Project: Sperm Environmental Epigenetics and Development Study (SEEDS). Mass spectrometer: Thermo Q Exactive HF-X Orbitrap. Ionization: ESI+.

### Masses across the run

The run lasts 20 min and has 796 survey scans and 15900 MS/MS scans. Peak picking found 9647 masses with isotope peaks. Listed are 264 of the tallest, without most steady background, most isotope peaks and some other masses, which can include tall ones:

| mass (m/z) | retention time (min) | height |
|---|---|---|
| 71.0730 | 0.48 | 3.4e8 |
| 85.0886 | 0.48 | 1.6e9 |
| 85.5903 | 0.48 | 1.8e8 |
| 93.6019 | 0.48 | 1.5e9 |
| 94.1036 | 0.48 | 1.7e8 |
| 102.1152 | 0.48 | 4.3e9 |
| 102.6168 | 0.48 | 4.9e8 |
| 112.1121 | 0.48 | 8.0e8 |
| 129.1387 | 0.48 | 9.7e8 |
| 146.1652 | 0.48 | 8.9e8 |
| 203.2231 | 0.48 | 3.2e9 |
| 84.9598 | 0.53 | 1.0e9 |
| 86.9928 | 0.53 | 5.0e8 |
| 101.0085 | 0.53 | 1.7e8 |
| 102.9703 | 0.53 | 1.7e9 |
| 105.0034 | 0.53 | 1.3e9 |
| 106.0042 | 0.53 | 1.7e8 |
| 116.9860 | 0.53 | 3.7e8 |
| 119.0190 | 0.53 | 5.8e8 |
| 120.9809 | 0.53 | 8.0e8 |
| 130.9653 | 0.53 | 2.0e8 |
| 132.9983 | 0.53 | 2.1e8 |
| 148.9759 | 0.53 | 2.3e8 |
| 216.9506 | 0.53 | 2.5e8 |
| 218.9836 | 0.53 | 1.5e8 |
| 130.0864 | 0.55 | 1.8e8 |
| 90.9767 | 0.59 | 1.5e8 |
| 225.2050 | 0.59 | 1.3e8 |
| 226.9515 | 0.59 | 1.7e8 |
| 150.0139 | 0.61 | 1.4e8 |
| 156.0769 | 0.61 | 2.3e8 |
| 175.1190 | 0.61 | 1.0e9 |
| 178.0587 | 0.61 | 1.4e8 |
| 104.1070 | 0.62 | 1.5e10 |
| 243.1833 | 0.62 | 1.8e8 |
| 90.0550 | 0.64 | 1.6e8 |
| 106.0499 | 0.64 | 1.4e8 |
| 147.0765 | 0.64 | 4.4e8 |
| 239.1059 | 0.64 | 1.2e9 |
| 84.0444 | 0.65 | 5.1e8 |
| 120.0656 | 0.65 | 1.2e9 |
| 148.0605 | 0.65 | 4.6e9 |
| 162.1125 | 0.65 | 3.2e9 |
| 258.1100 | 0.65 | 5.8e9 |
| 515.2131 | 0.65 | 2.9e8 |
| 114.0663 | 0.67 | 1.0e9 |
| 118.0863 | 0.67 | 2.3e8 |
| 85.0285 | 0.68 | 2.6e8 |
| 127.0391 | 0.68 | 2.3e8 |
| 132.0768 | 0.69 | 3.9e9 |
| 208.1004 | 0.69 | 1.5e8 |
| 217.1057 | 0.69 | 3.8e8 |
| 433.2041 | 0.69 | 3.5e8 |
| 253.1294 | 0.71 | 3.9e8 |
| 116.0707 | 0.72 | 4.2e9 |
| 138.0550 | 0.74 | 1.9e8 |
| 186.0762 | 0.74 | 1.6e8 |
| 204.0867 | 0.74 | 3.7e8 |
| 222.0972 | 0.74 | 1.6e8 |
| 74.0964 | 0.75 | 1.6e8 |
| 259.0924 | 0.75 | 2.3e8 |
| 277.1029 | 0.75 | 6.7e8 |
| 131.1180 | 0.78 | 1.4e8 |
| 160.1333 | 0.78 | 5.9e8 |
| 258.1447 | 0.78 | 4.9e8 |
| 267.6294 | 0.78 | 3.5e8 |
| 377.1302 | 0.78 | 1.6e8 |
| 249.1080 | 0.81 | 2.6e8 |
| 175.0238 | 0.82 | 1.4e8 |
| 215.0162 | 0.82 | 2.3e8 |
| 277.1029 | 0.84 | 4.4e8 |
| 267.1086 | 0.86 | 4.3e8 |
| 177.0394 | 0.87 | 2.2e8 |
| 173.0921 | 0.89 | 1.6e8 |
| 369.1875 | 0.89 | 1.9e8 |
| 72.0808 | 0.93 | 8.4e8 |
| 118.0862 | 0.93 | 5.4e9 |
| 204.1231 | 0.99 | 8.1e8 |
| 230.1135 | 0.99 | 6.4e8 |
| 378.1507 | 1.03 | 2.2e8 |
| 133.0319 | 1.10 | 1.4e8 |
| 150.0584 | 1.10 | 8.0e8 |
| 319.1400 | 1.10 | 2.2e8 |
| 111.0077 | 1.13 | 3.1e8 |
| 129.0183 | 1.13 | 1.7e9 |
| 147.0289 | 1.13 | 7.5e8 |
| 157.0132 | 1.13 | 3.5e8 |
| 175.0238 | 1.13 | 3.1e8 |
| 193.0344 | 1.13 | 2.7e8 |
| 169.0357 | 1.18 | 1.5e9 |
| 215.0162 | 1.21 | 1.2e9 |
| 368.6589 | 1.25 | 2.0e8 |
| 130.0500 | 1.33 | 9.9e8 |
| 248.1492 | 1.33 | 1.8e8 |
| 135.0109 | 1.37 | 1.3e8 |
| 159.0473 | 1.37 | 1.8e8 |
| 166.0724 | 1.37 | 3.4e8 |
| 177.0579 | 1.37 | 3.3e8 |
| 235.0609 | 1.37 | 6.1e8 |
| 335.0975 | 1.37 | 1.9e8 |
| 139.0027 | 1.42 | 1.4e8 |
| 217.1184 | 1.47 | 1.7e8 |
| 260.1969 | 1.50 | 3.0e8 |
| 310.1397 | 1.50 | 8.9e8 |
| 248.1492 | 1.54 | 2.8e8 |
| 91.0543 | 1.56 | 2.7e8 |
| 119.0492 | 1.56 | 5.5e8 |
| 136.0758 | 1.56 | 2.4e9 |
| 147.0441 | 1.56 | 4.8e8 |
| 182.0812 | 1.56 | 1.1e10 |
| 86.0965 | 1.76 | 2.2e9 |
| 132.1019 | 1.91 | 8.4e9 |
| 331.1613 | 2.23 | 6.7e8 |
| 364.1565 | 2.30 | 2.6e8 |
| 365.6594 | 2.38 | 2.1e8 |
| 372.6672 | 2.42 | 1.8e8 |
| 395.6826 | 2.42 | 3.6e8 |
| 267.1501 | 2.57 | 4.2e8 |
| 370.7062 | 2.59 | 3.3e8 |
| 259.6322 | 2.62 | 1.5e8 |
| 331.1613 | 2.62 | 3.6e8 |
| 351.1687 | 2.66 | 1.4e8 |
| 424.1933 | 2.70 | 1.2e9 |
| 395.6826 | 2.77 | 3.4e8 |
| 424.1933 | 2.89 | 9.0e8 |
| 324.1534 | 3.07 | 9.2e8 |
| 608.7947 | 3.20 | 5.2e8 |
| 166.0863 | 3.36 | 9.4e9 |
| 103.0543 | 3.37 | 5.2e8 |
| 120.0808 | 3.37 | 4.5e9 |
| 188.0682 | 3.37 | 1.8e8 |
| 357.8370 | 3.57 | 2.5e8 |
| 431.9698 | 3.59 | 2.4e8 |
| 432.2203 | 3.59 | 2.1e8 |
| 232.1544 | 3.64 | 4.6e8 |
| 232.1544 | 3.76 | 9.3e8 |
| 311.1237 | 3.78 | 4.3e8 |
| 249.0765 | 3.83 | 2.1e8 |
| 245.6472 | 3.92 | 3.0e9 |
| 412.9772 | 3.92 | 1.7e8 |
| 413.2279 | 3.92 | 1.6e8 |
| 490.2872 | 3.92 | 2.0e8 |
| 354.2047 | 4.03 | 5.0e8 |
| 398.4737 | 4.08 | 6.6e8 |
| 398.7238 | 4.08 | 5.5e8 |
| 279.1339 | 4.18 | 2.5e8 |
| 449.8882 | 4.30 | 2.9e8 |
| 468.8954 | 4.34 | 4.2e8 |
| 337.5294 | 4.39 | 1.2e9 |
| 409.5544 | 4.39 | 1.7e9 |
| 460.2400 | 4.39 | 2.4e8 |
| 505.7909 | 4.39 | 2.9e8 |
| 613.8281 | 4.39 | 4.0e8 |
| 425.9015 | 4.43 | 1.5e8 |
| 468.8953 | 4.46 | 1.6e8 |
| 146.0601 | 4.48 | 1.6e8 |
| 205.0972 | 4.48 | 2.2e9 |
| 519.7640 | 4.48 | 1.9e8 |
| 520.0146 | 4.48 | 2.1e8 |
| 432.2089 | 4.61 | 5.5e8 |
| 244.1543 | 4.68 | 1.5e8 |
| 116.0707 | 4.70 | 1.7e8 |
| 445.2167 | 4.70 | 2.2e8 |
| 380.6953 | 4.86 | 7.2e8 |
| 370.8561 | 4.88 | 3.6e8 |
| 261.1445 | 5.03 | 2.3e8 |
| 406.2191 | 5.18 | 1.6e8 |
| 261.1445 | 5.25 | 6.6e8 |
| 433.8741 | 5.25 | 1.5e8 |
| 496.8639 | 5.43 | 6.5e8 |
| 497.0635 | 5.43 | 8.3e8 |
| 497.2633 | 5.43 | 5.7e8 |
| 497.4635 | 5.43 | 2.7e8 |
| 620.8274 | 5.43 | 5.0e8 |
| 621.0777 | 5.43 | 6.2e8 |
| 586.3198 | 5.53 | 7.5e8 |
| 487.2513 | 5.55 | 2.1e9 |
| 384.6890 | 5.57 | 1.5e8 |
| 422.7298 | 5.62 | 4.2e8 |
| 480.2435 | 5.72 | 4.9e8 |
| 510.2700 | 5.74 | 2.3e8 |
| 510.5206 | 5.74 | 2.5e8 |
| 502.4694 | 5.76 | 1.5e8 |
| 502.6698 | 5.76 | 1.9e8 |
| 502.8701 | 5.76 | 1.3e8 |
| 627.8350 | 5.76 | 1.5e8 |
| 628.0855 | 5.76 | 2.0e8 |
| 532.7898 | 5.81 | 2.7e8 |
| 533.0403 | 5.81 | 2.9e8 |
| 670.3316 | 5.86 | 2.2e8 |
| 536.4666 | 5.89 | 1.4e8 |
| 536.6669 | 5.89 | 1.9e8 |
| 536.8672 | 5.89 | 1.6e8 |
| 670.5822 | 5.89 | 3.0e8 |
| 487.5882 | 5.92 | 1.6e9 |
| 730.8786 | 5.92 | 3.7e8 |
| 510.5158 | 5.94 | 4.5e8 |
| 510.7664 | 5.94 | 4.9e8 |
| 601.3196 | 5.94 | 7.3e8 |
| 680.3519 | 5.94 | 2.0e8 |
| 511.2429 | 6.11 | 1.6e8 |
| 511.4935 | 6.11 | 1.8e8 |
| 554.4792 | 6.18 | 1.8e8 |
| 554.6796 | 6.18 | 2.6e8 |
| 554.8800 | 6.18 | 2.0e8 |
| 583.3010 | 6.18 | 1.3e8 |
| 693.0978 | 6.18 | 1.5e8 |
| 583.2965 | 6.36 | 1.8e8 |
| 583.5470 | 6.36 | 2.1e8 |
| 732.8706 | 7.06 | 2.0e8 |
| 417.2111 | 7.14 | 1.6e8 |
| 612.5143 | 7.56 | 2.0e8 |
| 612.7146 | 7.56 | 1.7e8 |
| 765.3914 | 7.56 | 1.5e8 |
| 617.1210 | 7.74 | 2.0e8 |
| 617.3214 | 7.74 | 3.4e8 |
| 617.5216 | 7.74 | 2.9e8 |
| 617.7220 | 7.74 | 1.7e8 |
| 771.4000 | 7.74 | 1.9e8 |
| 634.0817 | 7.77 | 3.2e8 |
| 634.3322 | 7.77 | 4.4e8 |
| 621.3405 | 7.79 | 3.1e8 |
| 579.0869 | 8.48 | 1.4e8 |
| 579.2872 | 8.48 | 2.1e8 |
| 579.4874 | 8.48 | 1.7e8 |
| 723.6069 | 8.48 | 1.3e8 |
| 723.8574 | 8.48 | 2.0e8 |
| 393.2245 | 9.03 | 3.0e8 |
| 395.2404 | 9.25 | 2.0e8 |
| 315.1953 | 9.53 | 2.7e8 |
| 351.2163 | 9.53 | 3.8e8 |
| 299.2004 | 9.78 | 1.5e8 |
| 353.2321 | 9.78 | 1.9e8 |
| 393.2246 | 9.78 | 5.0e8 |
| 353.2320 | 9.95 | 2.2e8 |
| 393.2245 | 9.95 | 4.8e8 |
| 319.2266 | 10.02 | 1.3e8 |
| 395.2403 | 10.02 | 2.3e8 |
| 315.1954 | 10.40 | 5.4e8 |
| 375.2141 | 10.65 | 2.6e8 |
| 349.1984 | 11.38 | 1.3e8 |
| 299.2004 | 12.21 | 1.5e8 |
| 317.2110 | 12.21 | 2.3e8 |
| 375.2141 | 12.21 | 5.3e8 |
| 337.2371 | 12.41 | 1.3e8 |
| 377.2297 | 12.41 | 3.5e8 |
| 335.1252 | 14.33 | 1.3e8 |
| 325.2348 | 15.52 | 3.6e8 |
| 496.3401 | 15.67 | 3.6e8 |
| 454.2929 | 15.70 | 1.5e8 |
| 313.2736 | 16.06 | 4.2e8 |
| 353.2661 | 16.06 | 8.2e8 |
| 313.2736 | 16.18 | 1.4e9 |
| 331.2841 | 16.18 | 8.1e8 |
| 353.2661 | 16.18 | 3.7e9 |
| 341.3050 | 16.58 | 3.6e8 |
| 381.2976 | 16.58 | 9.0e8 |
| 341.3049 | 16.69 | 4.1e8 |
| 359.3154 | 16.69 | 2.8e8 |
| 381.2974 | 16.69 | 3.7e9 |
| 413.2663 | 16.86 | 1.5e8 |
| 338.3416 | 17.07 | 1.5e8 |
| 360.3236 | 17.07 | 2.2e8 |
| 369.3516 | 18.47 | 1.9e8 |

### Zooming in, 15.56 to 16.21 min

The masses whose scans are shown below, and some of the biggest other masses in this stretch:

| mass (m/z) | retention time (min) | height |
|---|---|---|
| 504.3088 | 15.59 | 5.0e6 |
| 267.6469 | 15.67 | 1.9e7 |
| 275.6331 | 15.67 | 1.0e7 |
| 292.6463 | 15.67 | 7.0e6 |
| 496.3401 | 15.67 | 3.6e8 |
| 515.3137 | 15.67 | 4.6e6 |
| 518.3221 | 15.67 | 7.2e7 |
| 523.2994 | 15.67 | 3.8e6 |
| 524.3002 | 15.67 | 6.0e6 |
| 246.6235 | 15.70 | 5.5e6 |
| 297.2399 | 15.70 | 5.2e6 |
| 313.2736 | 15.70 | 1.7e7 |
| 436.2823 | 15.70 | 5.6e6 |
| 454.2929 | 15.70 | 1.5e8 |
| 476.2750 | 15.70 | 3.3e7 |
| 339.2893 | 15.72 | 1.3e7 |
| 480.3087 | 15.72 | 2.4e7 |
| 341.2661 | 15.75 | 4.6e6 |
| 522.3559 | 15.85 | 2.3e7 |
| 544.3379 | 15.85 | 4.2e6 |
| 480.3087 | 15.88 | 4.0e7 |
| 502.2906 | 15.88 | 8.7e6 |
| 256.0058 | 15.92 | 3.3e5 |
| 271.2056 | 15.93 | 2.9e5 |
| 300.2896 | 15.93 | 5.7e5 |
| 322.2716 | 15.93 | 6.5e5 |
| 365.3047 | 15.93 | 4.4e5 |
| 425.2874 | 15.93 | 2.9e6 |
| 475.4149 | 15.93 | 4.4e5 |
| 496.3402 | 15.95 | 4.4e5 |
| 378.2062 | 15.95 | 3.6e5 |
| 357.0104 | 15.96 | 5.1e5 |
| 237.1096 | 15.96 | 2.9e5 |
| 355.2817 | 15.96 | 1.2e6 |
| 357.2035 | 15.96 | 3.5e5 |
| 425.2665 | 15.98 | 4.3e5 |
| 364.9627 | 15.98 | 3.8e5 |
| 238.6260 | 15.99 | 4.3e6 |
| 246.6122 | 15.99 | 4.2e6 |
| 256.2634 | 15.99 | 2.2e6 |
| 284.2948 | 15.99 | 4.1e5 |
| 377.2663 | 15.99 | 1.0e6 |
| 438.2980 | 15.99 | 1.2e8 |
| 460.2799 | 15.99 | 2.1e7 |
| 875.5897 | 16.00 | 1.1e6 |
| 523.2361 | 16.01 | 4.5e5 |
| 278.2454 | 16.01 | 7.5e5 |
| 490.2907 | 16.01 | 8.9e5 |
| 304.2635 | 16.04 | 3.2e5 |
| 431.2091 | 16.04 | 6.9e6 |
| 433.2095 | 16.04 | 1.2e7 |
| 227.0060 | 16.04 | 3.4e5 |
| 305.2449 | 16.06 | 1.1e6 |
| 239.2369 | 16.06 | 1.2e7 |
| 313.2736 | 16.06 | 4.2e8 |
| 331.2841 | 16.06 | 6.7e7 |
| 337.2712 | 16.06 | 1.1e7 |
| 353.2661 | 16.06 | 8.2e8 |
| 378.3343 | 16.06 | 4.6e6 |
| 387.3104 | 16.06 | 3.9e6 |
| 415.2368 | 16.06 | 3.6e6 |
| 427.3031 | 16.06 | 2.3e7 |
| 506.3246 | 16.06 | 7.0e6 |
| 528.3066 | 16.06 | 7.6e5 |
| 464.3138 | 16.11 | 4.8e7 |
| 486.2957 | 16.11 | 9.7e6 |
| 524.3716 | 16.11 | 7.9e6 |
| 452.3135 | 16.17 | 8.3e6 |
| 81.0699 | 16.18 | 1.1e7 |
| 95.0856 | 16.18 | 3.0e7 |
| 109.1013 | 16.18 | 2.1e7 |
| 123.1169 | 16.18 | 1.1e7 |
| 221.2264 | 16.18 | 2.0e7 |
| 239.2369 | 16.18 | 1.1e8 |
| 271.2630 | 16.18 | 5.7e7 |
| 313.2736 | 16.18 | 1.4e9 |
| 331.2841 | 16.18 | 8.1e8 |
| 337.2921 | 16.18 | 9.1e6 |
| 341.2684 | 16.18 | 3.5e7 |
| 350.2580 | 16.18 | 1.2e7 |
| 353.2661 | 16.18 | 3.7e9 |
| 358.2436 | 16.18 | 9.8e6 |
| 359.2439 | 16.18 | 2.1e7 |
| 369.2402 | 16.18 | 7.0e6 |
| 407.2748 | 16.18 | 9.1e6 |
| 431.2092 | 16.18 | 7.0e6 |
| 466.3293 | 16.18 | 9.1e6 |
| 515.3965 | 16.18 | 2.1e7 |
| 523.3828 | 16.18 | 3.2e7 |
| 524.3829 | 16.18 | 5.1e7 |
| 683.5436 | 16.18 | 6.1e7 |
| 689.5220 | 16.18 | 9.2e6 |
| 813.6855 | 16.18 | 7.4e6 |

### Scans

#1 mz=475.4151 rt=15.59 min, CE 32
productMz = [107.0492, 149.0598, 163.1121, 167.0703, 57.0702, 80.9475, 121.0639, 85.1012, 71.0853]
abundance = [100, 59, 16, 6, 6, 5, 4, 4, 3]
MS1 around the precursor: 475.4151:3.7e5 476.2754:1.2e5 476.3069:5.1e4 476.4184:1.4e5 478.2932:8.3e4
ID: [M+H]+ of C31H54O3; probably octadecyl 3-(3-tert-butyl-4-hydroxyphenyl)propanoate, CCCCCCCCCCCCCCCCCCOC(=O)CCc1ccc(O)c(C(C)(C)C)c1 or a near isomer. Class: Fatty Acyls.
Fragment ions: m/z 57.0702 C4H9+; m/z 107.0492 C7H7O+; m/z 149.0598 C9H9O2+; m/z 163.1121 C11H15O+; m/z 167.0703 C9H11O3+

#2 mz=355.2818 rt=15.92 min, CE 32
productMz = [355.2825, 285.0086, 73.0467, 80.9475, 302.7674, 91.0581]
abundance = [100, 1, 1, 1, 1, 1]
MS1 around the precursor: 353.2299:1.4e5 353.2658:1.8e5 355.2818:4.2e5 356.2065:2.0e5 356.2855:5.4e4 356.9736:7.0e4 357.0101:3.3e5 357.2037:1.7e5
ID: Reads as siloxane background ion. This scan alone may not settle the call.

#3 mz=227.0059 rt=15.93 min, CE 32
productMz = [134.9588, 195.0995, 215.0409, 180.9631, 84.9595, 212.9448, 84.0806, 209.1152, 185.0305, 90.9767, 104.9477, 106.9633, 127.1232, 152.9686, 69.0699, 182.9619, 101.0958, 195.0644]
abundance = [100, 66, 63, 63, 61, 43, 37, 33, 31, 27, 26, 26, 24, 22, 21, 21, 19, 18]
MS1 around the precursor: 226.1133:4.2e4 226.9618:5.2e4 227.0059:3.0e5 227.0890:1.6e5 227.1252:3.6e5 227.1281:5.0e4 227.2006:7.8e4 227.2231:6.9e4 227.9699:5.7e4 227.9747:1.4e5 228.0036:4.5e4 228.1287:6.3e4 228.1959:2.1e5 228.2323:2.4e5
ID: Losses from the precursor: C2H6O to 180.9631. No confident formula. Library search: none. The spectrum may be mixed.

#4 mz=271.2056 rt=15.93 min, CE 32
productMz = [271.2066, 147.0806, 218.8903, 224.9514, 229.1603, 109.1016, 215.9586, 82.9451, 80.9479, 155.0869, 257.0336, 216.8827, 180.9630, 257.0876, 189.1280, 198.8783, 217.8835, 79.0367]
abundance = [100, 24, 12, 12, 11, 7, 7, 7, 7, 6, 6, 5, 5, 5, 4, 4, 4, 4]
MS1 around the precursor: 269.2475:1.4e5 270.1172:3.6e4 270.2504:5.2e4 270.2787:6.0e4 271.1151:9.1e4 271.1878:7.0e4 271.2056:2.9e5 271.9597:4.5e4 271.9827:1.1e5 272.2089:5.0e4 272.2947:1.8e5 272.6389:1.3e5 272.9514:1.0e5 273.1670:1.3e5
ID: Tentative composition C19H27O+. The call may need more than this one scan.

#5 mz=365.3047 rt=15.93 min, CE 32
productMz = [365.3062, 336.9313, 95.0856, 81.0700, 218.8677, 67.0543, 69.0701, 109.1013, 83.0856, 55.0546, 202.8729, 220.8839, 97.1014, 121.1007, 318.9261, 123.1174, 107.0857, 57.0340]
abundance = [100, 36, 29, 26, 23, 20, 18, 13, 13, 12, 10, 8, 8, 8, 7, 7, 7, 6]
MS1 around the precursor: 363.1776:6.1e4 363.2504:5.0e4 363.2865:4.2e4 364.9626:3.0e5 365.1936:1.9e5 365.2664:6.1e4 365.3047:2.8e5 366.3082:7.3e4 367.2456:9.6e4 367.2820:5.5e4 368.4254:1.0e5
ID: Tentative composition C23H41O3+. The spectrum may be mixed.
Fragment ions: m/z 55.0546 C4H7+; m/z 57.0340 C3H5O+; m/z 67.0543 C5H7+; m/z 69.0701 C5H9+; m/z 81.0700 C6H9+; m/z 83.0856 C6H11+; m/z 95.0856 C7H11+; m/z 97.1014 C7H13+; m/z 107.0857 C8H11+; m/z 109.1013 C8H13+; m/z 121.1007 C9H13+; m/z 123.1174 C9H15+; m/z 365.3062 precursor

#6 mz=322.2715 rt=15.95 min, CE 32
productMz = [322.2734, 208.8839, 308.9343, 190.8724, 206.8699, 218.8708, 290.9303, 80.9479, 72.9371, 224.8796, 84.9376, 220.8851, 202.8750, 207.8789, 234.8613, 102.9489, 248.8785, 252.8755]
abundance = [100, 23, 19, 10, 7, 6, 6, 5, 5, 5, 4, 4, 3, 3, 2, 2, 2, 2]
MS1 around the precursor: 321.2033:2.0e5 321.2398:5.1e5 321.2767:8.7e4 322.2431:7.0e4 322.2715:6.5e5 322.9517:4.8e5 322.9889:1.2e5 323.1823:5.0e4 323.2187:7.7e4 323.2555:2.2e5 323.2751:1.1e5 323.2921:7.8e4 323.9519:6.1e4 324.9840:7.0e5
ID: Ion formula C18H37NNaO2+; adduct and structure open. This ion alone may not settle the call. The spectrum may be mixed.

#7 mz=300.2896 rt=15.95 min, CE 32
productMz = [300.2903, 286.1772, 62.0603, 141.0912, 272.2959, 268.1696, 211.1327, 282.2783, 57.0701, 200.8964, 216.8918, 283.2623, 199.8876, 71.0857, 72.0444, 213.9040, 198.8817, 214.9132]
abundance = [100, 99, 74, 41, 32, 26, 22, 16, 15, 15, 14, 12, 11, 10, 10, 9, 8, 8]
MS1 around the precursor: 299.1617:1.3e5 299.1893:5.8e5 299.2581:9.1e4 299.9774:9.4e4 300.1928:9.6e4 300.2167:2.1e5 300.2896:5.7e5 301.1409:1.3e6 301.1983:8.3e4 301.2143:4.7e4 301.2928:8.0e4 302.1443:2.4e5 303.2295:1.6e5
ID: [M+H]+ of NAE 16:0, C18H37NO2 (rule-based lipid annotation). The spectrum gives chain length, not branching or attachment site.
Fragment ions: m/z 57.0701 C4H9+; m/z 62.0603 C2H8NO+; m/z 71.0857 C5H11+; m/z 72.0444 C3H6NO+; m/z 141.0912 C8H13O2+; m/z 272.2959 C17H38NO+ loss of CO; m/z 300.2903 precursor

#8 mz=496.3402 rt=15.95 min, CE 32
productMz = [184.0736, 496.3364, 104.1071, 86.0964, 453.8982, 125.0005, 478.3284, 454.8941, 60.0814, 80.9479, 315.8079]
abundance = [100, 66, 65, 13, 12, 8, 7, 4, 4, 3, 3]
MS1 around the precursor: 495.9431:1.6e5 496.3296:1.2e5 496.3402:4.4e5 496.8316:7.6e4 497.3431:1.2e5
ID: lysophosphatidylcholine; LPC 16:0; C24H50NO7P; [M+H]+.
Fragment ions: m/z 86.0964 C5H12N+; m/z 104.1071 C5H14NO+; m/z 125.0005 C2H6O4P+; m/z 184.0736 C5H15NO4P+; m/z 478.3284 C24H49NO6P+ loss of H2O; m/z 496.3364 precursor

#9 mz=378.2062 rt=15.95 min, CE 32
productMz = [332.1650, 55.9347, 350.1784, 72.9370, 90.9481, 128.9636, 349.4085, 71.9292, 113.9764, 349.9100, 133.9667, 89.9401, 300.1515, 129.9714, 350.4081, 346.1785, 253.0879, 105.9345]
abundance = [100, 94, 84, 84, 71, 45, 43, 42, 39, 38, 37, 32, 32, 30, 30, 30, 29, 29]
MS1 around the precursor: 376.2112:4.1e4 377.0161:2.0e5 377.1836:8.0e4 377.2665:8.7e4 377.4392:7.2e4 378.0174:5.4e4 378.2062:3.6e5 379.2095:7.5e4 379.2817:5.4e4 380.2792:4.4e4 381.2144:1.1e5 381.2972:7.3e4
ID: Probably not a sample metabolite as such: iron adduct ion, FeC17H38O5+.

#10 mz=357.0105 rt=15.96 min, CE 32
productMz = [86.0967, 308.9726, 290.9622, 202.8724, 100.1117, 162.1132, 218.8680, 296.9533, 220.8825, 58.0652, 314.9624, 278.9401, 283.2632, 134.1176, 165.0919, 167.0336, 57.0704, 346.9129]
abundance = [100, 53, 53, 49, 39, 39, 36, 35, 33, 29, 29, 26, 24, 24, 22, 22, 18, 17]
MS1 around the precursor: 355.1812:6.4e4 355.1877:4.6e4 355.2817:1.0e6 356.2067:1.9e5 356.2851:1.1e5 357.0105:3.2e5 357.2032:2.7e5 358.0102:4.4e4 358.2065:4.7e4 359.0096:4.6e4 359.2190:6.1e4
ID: Reads as inorganic or metal-containing ion. The spectrum may be mixed.

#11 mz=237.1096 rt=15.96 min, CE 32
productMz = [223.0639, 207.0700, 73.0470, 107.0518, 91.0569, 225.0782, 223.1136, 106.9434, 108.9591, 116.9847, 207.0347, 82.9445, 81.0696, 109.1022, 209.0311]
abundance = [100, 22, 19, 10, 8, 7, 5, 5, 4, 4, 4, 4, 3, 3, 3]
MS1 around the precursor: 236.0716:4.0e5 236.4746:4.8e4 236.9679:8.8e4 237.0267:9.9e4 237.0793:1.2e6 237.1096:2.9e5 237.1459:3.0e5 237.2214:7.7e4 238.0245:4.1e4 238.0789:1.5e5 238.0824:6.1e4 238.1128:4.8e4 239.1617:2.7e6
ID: Reads as siloxane background ion. The spectrum may be mixed.

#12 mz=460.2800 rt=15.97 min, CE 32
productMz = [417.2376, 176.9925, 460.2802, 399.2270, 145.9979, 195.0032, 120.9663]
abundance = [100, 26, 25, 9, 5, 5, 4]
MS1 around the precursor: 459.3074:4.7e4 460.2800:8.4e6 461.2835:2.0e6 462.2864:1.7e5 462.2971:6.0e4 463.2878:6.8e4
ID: Tentatively the lipid LPE O-16:1 (C21H44NO6P, [M+Na]+).
Fragment ions: m/z 145.9979 C2H6NNaO3P+; m/z 176.9925 C3H7NaO5P+; m/z 195.0032 C3H9NaO6P+; m/z 399.2270 C19H37NaO5P+ loss of C2H7NO; m/z 417.2376 C19H39NaO6P+ loss of C2H5N; m/z 460.2802 precursor

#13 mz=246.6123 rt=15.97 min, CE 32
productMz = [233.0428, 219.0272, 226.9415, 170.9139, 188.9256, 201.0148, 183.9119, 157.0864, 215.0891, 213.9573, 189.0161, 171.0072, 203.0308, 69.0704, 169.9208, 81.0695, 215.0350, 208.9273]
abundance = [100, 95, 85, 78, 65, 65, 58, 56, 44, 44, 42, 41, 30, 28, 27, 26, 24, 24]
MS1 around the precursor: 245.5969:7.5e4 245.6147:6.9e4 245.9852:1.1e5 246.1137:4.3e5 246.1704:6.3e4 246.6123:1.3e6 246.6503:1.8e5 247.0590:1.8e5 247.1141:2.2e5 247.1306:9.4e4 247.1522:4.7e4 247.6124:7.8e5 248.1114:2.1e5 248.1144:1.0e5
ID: No confident formula. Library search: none. The spectrum may be mixed.

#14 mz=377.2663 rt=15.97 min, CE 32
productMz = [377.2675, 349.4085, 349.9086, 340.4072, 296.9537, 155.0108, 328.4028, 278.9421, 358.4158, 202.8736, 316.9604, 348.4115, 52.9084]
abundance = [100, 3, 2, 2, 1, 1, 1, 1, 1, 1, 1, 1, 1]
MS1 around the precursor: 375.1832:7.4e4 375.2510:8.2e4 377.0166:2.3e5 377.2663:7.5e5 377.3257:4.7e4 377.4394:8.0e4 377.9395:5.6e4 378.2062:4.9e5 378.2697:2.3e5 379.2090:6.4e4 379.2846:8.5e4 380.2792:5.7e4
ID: Ion formula C21H38NaO4+; adduct and structure open. This ion alone may not settle the call.

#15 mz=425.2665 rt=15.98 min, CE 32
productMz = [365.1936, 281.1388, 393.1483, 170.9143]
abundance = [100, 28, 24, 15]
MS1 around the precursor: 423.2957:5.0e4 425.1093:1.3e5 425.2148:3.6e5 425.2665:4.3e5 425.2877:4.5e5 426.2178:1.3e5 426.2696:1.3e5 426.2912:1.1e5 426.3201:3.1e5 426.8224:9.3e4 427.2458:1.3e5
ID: Tentative composition C25H38NaO4+. This ion alone may not settle the call. The spectrum may be mixed.

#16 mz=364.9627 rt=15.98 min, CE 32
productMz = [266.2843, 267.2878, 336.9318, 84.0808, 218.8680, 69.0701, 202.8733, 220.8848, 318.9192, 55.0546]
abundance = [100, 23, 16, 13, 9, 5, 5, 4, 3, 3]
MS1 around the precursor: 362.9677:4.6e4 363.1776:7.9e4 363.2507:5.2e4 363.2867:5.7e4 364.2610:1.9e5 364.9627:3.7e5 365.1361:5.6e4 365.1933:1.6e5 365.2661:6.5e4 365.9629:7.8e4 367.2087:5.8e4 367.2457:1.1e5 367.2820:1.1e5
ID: Low-mass fragments fit 84.0808 C5H10N+. No confident formula. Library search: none. The spectrum may be mixed.

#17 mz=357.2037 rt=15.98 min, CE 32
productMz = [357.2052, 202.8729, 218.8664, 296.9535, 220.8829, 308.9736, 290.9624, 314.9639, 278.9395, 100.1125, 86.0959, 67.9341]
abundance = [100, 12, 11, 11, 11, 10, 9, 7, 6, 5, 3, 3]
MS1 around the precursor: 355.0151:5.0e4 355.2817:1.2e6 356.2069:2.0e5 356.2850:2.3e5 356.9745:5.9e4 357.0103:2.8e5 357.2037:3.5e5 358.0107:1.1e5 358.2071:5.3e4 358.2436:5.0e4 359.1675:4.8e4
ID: Low-mass fragments fit 100.1125 C6H14N+, 86.0959 C5H12N+. Possible markers: 86.0959 (leucine or isoleucine immonium). No confident formula. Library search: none.

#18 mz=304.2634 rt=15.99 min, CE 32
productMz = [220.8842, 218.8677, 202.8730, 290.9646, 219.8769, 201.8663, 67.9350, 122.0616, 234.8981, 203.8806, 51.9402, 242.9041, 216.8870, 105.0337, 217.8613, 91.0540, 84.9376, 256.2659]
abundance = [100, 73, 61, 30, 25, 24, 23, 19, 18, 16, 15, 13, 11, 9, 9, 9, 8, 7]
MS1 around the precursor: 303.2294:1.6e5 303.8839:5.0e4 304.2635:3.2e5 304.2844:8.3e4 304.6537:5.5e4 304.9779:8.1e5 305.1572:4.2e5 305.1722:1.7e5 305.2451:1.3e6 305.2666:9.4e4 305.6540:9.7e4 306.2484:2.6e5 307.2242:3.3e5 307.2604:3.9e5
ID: Tentative composition C20H34NO+. This ion alone may not settle the call. Much of the strong signal is not assigned to this ion. The spectrum may be mixed.

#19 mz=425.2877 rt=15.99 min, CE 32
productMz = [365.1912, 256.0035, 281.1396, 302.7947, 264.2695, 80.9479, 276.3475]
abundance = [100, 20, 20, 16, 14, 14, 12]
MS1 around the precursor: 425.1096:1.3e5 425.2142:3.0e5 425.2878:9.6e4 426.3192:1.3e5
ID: Ion formula C22H42NaO6+; adduct and structure open. This ion alone may not settle the call. The spectrum may be mixed.

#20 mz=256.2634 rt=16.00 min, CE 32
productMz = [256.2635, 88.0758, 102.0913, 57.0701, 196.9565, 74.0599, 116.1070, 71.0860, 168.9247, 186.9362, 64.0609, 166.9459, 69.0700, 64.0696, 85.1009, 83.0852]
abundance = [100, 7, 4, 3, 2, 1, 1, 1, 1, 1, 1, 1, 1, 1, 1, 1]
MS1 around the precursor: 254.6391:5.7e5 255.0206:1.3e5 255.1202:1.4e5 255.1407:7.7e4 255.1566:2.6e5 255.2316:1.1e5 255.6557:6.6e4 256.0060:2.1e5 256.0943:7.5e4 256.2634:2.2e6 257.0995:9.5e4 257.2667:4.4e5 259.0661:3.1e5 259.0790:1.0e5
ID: [M+H]+ of C16H33NO; probably Palmitamide, CCCCCCCCCCCCCCCC(N)=O or a near isomer. Class: Fatty Acyls.
Fragment ions: m/z 57.0701 C4H9+; m/z 69.0700 C5H9+; m/z 71.0860 C5H11+; m/z 74.0599 C3H8NO+; m/z 83.0852 C6H11+; m/z 85.1009 C6H13+; m/z 88.0758 C4H10NO+; m/z 102.0913 C5H12NO+; m/z 116.1070 C6H14NO+; m/z 256.2635 precursor

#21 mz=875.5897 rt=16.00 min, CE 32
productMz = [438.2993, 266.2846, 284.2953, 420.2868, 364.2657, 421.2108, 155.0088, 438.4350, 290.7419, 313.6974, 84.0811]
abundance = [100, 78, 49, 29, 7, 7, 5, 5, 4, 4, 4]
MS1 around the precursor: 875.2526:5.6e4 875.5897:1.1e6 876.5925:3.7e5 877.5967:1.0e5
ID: Tentative composition C42H89N2O12P2+.
Fragment ions: m/z 155.0088 C5H3N2O4+; m/z 266.2846 C18H36N+; m/z 284.2953 C18H38NO+; m/z 420.2868 C21H43NO5P+

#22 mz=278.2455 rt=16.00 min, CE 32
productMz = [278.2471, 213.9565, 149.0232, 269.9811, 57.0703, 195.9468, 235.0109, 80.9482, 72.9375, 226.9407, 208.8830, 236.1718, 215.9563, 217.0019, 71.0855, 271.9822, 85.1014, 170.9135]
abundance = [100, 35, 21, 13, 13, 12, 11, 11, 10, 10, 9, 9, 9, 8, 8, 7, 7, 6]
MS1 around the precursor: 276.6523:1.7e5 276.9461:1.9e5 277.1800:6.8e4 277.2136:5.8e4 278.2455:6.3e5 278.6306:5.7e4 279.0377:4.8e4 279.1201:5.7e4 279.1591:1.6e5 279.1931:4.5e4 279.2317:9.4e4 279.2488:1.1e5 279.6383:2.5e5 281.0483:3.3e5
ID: Ion formula C16H33NNaO+; adduct and structure open. This ion alone may not settle the call.

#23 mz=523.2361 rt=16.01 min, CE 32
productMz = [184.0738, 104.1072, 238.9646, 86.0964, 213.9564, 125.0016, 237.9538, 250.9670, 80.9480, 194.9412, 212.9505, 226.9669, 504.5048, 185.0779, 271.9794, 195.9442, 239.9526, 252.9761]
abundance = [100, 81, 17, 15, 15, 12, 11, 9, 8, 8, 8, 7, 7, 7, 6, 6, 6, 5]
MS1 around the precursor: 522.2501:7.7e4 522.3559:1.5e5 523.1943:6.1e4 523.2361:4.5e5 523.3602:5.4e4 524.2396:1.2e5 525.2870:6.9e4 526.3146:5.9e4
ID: Low-mass fragments fit 104.1072 C5H14NO+, 86.0964 C5H12N+. Possible markers: 104.1072 (choline). No confident formula. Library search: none.

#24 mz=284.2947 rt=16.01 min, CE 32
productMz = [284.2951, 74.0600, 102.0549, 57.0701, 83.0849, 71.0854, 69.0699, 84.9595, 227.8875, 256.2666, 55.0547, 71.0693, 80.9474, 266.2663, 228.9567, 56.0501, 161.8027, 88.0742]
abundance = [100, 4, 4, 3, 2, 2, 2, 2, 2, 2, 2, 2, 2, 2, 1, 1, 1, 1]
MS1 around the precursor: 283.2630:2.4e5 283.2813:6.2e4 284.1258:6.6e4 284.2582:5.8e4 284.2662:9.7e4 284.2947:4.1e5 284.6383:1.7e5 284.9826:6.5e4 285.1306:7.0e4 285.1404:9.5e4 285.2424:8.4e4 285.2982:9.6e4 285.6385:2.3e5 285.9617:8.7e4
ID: Ion formula C18H38NO+; adduct and structure open. Possibly formed in the source. The spectrum may be mixed.

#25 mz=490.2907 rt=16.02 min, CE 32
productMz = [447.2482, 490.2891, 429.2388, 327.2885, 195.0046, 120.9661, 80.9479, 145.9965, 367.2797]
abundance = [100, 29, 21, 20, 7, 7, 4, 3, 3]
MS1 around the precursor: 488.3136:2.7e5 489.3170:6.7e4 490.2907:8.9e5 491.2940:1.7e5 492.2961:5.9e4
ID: Tentatively the lipid LPE 17:0 (C22H46NO7P, [M+Na]+).
Fragment ions: m/z 327.2885 C20H39O3+; m/z 429.2388 C20H39NaO6P+ loss of C2H7NO; m/z 447.2482 C20H41NaO7P+ loss of C2H5N; m/z 490.2891 precursor

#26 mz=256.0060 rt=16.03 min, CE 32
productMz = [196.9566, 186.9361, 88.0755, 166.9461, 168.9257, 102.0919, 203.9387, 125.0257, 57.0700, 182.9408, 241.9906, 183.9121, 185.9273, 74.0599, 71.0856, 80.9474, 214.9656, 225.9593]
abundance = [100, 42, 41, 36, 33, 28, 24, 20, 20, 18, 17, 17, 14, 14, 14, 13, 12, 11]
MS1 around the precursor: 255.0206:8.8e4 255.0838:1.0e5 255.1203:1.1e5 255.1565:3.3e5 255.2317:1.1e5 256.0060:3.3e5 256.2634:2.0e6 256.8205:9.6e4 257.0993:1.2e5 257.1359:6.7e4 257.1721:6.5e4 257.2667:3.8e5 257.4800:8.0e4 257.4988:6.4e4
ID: No confident formula. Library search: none. The spectrum may be mixed.

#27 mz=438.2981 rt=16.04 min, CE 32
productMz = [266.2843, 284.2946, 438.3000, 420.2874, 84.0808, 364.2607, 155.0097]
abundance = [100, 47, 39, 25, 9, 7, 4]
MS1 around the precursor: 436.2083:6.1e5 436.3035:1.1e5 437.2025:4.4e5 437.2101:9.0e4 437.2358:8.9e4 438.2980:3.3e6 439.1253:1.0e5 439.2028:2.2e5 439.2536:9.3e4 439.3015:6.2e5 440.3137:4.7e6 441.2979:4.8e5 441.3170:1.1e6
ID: Elutes with scan 12, and together they fit one molecule, C21H44NO6P, as [M+Na]+ there and [M+H]+ here. Lipid LPE O-16:1 (C21H44NO6P, [M+H]+), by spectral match. (ether lysophosphatidylethanolamine).
Fragment ions: m/z 84.0808 C5H10N+; m/z 155.0097 C3H8O5P+; m/z 266.2843 C18H36N+; m/z 284.2946 C18H38NO+; m/z 364.2607 C18H39NO4P+ loss of C3H6O2; m/z 420.2874 C21H43NO5P+ loss of H2O; m/z 438.3000 precursor

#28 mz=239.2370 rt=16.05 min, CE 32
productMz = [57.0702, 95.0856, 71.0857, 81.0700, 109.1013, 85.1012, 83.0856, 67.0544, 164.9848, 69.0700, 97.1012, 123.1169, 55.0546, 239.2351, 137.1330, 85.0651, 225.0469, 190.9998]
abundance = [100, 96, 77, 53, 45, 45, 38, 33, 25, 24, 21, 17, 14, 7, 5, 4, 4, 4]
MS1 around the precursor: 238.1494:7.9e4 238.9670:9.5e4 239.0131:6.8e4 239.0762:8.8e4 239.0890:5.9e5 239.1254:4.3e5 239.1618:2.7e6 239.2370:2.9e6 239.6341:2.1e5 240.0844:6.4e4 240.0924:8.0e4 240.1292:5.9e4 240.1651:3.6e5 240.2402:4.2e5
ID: Ion formula C16H31O+; adduct and structure open. Class: Fatty Acyls.
Fragment ions: m/z 55.0546 C4H7+; m/z 57.0702 C4H9+; m/z 67.0544 C5H7+; m/z 69.0700 C5H9+; m/z 71.0857 C5H11+; m/z 81.0700 C6H9+; m/z 83.0856 C6H11+; m/z 85.0651 C5H9O+; m/z 85.1012 C6H13+; m/z 95.0856 C7H11+; m/z 97.1012 C7H13+; m/z 109.1013 C8H13+; m/z 123.1169 C9H15+; m/z 137.1330 C10H17+; m/z 239.2351 precursor

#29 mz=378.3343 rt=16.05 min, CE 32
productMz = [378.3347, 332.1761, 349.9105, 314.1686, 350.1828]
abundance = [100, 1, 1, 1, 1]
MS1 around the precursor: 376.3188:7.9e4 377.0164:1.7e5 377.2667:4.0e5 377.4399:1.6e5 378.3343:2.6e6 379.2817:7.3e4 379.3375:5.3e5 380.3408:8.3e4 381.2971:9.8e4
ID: Tentative composition C22H45NNaO2+. This ion alone may not settle the call.

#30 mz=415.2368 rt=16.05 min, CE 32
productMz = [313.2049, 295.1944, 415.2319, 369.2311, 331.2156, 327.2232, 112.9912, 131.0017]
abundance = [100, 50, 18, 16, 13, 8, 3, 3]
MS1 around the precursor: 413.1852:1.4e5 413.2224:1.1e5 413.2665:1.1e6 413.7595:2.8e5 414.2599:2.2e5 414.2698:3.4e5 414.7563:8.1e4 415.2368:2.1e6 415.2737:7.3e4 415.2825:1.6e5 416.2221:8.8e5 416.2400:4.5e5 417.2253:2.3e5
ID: Losses from the precursor: CH2O2 to 369.2311. Formula candidates: C19H35N4O4S+, score 0.10. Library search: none.

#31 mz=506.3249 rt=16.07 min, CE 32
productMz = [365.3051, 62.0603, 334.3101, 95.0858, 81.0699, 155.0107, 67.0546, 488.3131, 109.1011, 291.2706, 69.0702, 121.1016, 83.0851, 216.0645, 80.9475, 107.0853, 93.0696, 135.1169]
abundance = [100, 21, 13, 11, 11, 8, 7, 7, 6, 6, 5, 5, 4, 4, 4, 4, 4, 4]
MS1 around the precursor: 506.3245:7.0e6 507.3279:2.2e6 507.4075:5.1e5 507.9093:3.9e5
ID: lysophosphatidylethanolamine; LPE 20:2; C25H48NO7P; [M+H]+.
Fragment ions: m/z 62.0603 C2H8NO+; m/z 67.0546 C5H7+; m/z 69.0702 C5H9+; m/z 81.0699 C6H9+; m/z 83.0851 C6H11+; m/z 95.0858 C7H11+; m/z 109.1011 C8H13+; m/z 121.1016 C9H13+; m/z 155.0107 C3H8O5P+; m/z 334.3101 C22H40NO+; m/z 365.3051 C23H41O3+; m/z 488.3131 C25H47NO6P+ loss of H2O

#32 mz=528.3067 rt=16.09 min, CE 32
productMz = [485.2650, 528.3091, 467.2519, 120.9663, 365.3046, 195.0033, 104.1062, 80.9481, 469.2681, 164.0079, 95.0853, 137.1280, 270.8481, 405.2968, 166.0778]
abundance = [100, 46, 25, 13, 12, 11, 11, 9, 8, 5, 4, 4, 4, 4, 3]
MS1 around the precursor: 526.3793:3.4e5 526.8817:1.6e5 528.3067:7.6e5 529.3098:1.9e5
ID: Appears at about the same time as scan 31, and the two masses fit one molecule, C25H48NO7P, as [M+H]+ there and [M+Na]+ here. Tentatively the lipid LPE 20:2 (C25H48NO7P, [M+Na]+).
Fragment ions: m/z 95.0853 C7H11+; m/z 104.1062 C5H14NO+; m/z 164.0079 C2H8NNaO4P+; m/z 195.0033 C3H9NaO6P+; m/z 365.3046 C23H41O3+; m/z 469.2681 C23H43NaO6P+ loss of C2H5NO; m/z 485.2650 C23H43NaO7P+ loss of C2H5N; m/z 528.3091 precursor

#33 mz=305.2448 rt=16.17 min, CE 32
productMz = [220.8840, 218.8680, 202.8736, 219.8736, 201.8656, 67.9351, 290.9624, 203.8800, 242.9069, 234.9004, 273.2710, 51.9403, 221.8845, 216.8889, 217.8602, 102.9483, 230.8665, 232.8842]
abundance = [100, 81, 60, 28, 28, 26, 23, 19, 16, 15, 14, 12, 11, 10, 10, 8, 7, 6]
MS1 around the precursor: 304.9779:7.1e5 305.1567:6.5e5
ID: Ion formula C18H34NaO2+; adduct and structure open. This ion alone may not settle the call.

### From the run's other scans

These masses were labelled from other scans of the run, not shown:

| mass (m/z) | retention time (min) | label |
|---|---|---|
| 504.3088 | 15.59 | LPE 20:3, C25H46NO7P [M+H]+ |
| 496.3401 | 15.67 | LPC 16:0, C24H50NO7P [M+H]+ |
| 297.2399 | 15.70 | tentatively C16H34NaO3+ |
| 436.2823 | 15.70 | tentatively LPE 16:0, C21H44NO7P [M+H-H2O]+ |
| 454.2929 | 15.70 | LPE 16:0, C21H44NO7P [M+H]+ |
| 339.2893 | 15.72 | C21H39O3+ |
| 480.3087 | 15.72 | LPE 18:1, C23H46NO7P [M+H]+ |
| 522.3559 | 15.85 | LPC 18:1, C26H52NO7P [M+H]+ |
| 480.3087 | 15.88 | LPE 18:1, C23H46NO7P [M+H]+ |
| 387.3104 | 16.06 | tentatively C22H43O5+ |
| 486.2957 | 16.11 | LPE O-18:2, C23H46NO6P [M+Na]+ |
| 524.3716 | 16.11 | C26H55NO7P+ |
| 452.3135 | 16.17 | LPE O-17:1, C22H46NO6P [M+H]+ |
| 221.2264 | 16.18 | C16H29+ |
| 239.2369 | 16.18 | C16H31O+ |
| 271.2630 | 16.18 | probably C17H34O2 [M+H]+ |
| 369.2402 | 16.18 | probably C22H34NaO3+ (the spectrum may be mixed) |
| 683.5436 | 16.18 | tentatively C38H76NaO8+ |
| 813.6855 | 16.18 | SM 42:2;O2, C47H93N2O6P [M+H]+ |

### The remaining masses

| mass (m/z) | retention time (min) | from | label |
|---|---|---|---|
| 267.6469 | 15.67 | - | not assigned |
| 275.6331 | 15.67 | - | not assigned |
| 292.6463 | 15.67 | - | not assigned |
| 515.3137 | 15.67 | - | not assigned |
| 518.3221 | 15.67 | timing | probably [M+Na]+ of the molecule that gives 496.3401 (LPC 16:0) |
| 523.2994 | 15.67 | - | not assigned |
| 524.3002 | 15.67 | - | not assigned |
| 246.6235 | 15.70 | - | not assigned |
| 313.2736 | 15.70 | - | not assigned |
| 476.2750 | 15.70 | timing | probably [M+Na]+ of the molecule that gives 454.2929 (LPE 16:0) |
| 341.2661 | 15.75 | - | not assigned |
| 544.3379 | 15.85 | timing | probably [M+Na]+ of the molecule that gives 522.3559 (LPC 18:1) |
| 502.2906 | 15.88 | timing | probably [M+Na]+ of the molecule that gives 480.3087 (LPE 18:1) |
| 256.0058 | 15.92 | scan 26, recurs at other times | not assigned (perhaps background, or a peak's tail) |
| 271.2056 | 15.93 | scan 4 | tentatively C19H27O+ |
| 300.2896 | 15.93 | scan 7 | NAE 16:0, C18H37NO2 [M+H]+ |
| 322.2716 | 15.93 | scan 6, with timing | probably [M+Na]+ of the molecule that gives 300.2896 (NAE 16:0) |
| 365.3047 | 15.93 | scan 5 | tentatively C23H41O3+ (the spectrum may be mixed) |
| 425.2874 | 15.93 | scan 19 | probably C22H42NaO6+ (the spectrum may be mixed) |
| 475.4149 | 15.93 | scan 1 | likely octadecyl 3-(3-tert-butyl-4-hydroxyphenyl)propanoate or an isomer, C31H54O3 [M+H]+, usually a lab contaminant |
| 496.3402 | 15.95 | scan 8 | LPC 16:0, C24H50NO7P [M+H]+ |
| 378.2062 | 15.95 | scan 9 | probably an iron adduct ion |
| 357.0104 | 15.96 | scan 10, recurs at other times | probably an inorganic or metal-containing ion (perhaps background, or a peak's tail) |
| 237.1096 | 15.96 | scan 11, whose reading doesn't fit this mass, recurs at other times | not assigned (perhaps background, or a peak's tail) |
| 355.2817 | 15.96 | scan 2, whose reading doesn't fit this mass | not assigned |
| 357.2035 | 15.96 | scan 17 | not assigned |
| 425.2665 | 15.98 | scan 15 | tentatively C25H38NaO4+ (the spectrum may be mixed) |
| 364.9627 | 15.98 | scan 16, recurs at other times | not assigned (perhaps background, or a peak's tail) |
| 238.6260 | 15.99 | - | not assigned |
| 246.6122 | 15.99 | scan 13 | not assigned |
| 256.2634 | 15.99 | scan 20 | likely Palmitamide or an isomer, C16H33NO [M+H]+, usually a lab contaminant |
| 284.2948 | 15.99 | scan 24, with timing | C18H38NO+, probably an in-source fragment of the molecule that gives 438.2980 (putatively LPE O-16:1) |
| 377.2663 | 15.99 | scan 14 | probably C21H38NaO4+ |
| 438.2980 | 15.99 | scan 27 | putatively LPE O-16:1, C21H44NO6P [M+H]+ |
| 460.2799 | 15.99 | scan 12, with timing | probably [M+Na]+ of the molecule that gives 438.2980 (putatively LPE O-16:1) |
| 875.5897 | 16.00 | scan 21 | tentatively C42H89N2O12P2+ |
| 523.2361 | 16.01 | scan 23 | not assigned |
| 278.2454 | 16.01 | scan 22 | probably C16H33NNaO+ |
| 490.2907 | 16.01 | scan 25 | tentatively LPE 17:0, C22H46NO7P [M+Na]+ |
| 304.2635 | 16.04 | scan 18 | tentatively C20H34NO+ (the spectrum may be mixed) |
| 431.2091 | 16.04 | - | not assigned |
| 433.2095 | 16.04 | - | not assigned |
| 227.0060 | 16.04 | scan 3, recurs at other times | not assigned (perhaps background, or a peak's tail) |
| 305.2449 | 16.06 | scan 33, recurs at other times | probably C18H34NaO2+ (perhaps background, or a peak's tail) |
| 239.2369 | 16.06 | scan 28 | C16H31O+ |
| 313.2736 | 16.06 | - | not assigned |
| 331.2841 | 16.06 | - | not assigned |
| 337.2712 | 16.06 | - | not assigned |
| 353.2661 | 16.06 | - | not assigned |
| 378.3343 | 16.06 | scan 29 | tentatively C22H45NNaO2+ |
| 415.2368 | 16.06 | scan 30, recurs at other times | not assigned (perhaps background, or a peak's tail) |
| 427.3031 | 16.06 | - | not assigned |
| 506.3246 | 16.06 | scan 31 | LPE 20:2, C25H48NO7P [M+H]+ |
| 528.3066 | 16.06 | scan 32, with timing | probably [M+Na]+ of the molecule that gives 506.3246 (LPE 20:2) |
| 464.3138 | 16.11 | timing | probably [M+H]+ of the molecule that gives 486.2957 (LPE O-18:2) |
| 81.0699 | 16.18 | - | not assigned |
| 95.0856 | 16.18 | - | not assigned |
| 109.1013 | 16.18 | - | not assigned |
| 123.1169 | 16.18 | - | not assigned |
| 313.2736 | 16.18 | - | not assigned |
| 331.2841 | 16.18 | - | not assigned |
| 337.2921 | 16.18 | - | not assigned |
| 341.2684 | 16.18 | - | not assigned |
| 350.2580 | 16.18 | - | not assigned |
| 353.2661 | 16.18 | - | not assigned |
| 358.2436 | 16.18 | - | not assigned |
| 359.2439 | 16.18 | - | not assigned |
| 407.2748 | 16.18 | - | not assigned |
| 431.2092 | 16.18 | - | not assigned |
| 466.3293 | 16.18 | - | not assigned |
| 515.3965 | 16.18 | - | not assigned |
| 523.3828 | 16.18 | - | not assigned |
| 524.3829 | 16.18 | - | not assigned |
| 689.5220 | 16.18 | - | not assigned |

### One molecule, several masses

- At 15.67 min, 2 masses probably come from one molecule, LPC 16:0 (C24H50NO7P): 496.3401 [M+H]+ and 518.3221 [M+Na]+.
- At 15.70 min, 2 masses probably come from one molecule, LPE 16:0 (C21H44NO7P): 454.2929 [M+H]+ and 476.2750 [M+Na]+.
- At 15.85 min, 2 masses probably come from one molecule, LPC 18:1 (C26H52NO7P): 522.3559 [M+H]+ and 544.3379 [M+Na]+.
- At 15.88 min, 2 masses probably come from one molecule, LPE 18:1 (C23H46NO7P): 480.3087 [M+H]+ and 502.2906 [M+Na]+.
- At 15.93 min, 2 masses probably come from one molecule, NAE 16:0 (C18H37NO2): 300.2896 [M+H]+ and 322.2716 [M+Na]+.
- At 15.99 min, 3 masses probably come from one molecule, putatively LPE O-16:1 (C21H44NO6P): 438.2980 [M+H]+, 460.2799 [M+Na]+ and 284.2948 fragment.
- At 16.06 min, 2 masses probably come from one molecule, LPE 20:2 (C25H48NO7P): 506.3246 [M+H]+ and 528.3066 [M+Na]+.
- At 16.11 min, 2 masses probably come from one molecule, LPE O-18:2 (C23H46NO6P): 486.2957 [M+Na]+ and 464.3138 [M+H]+.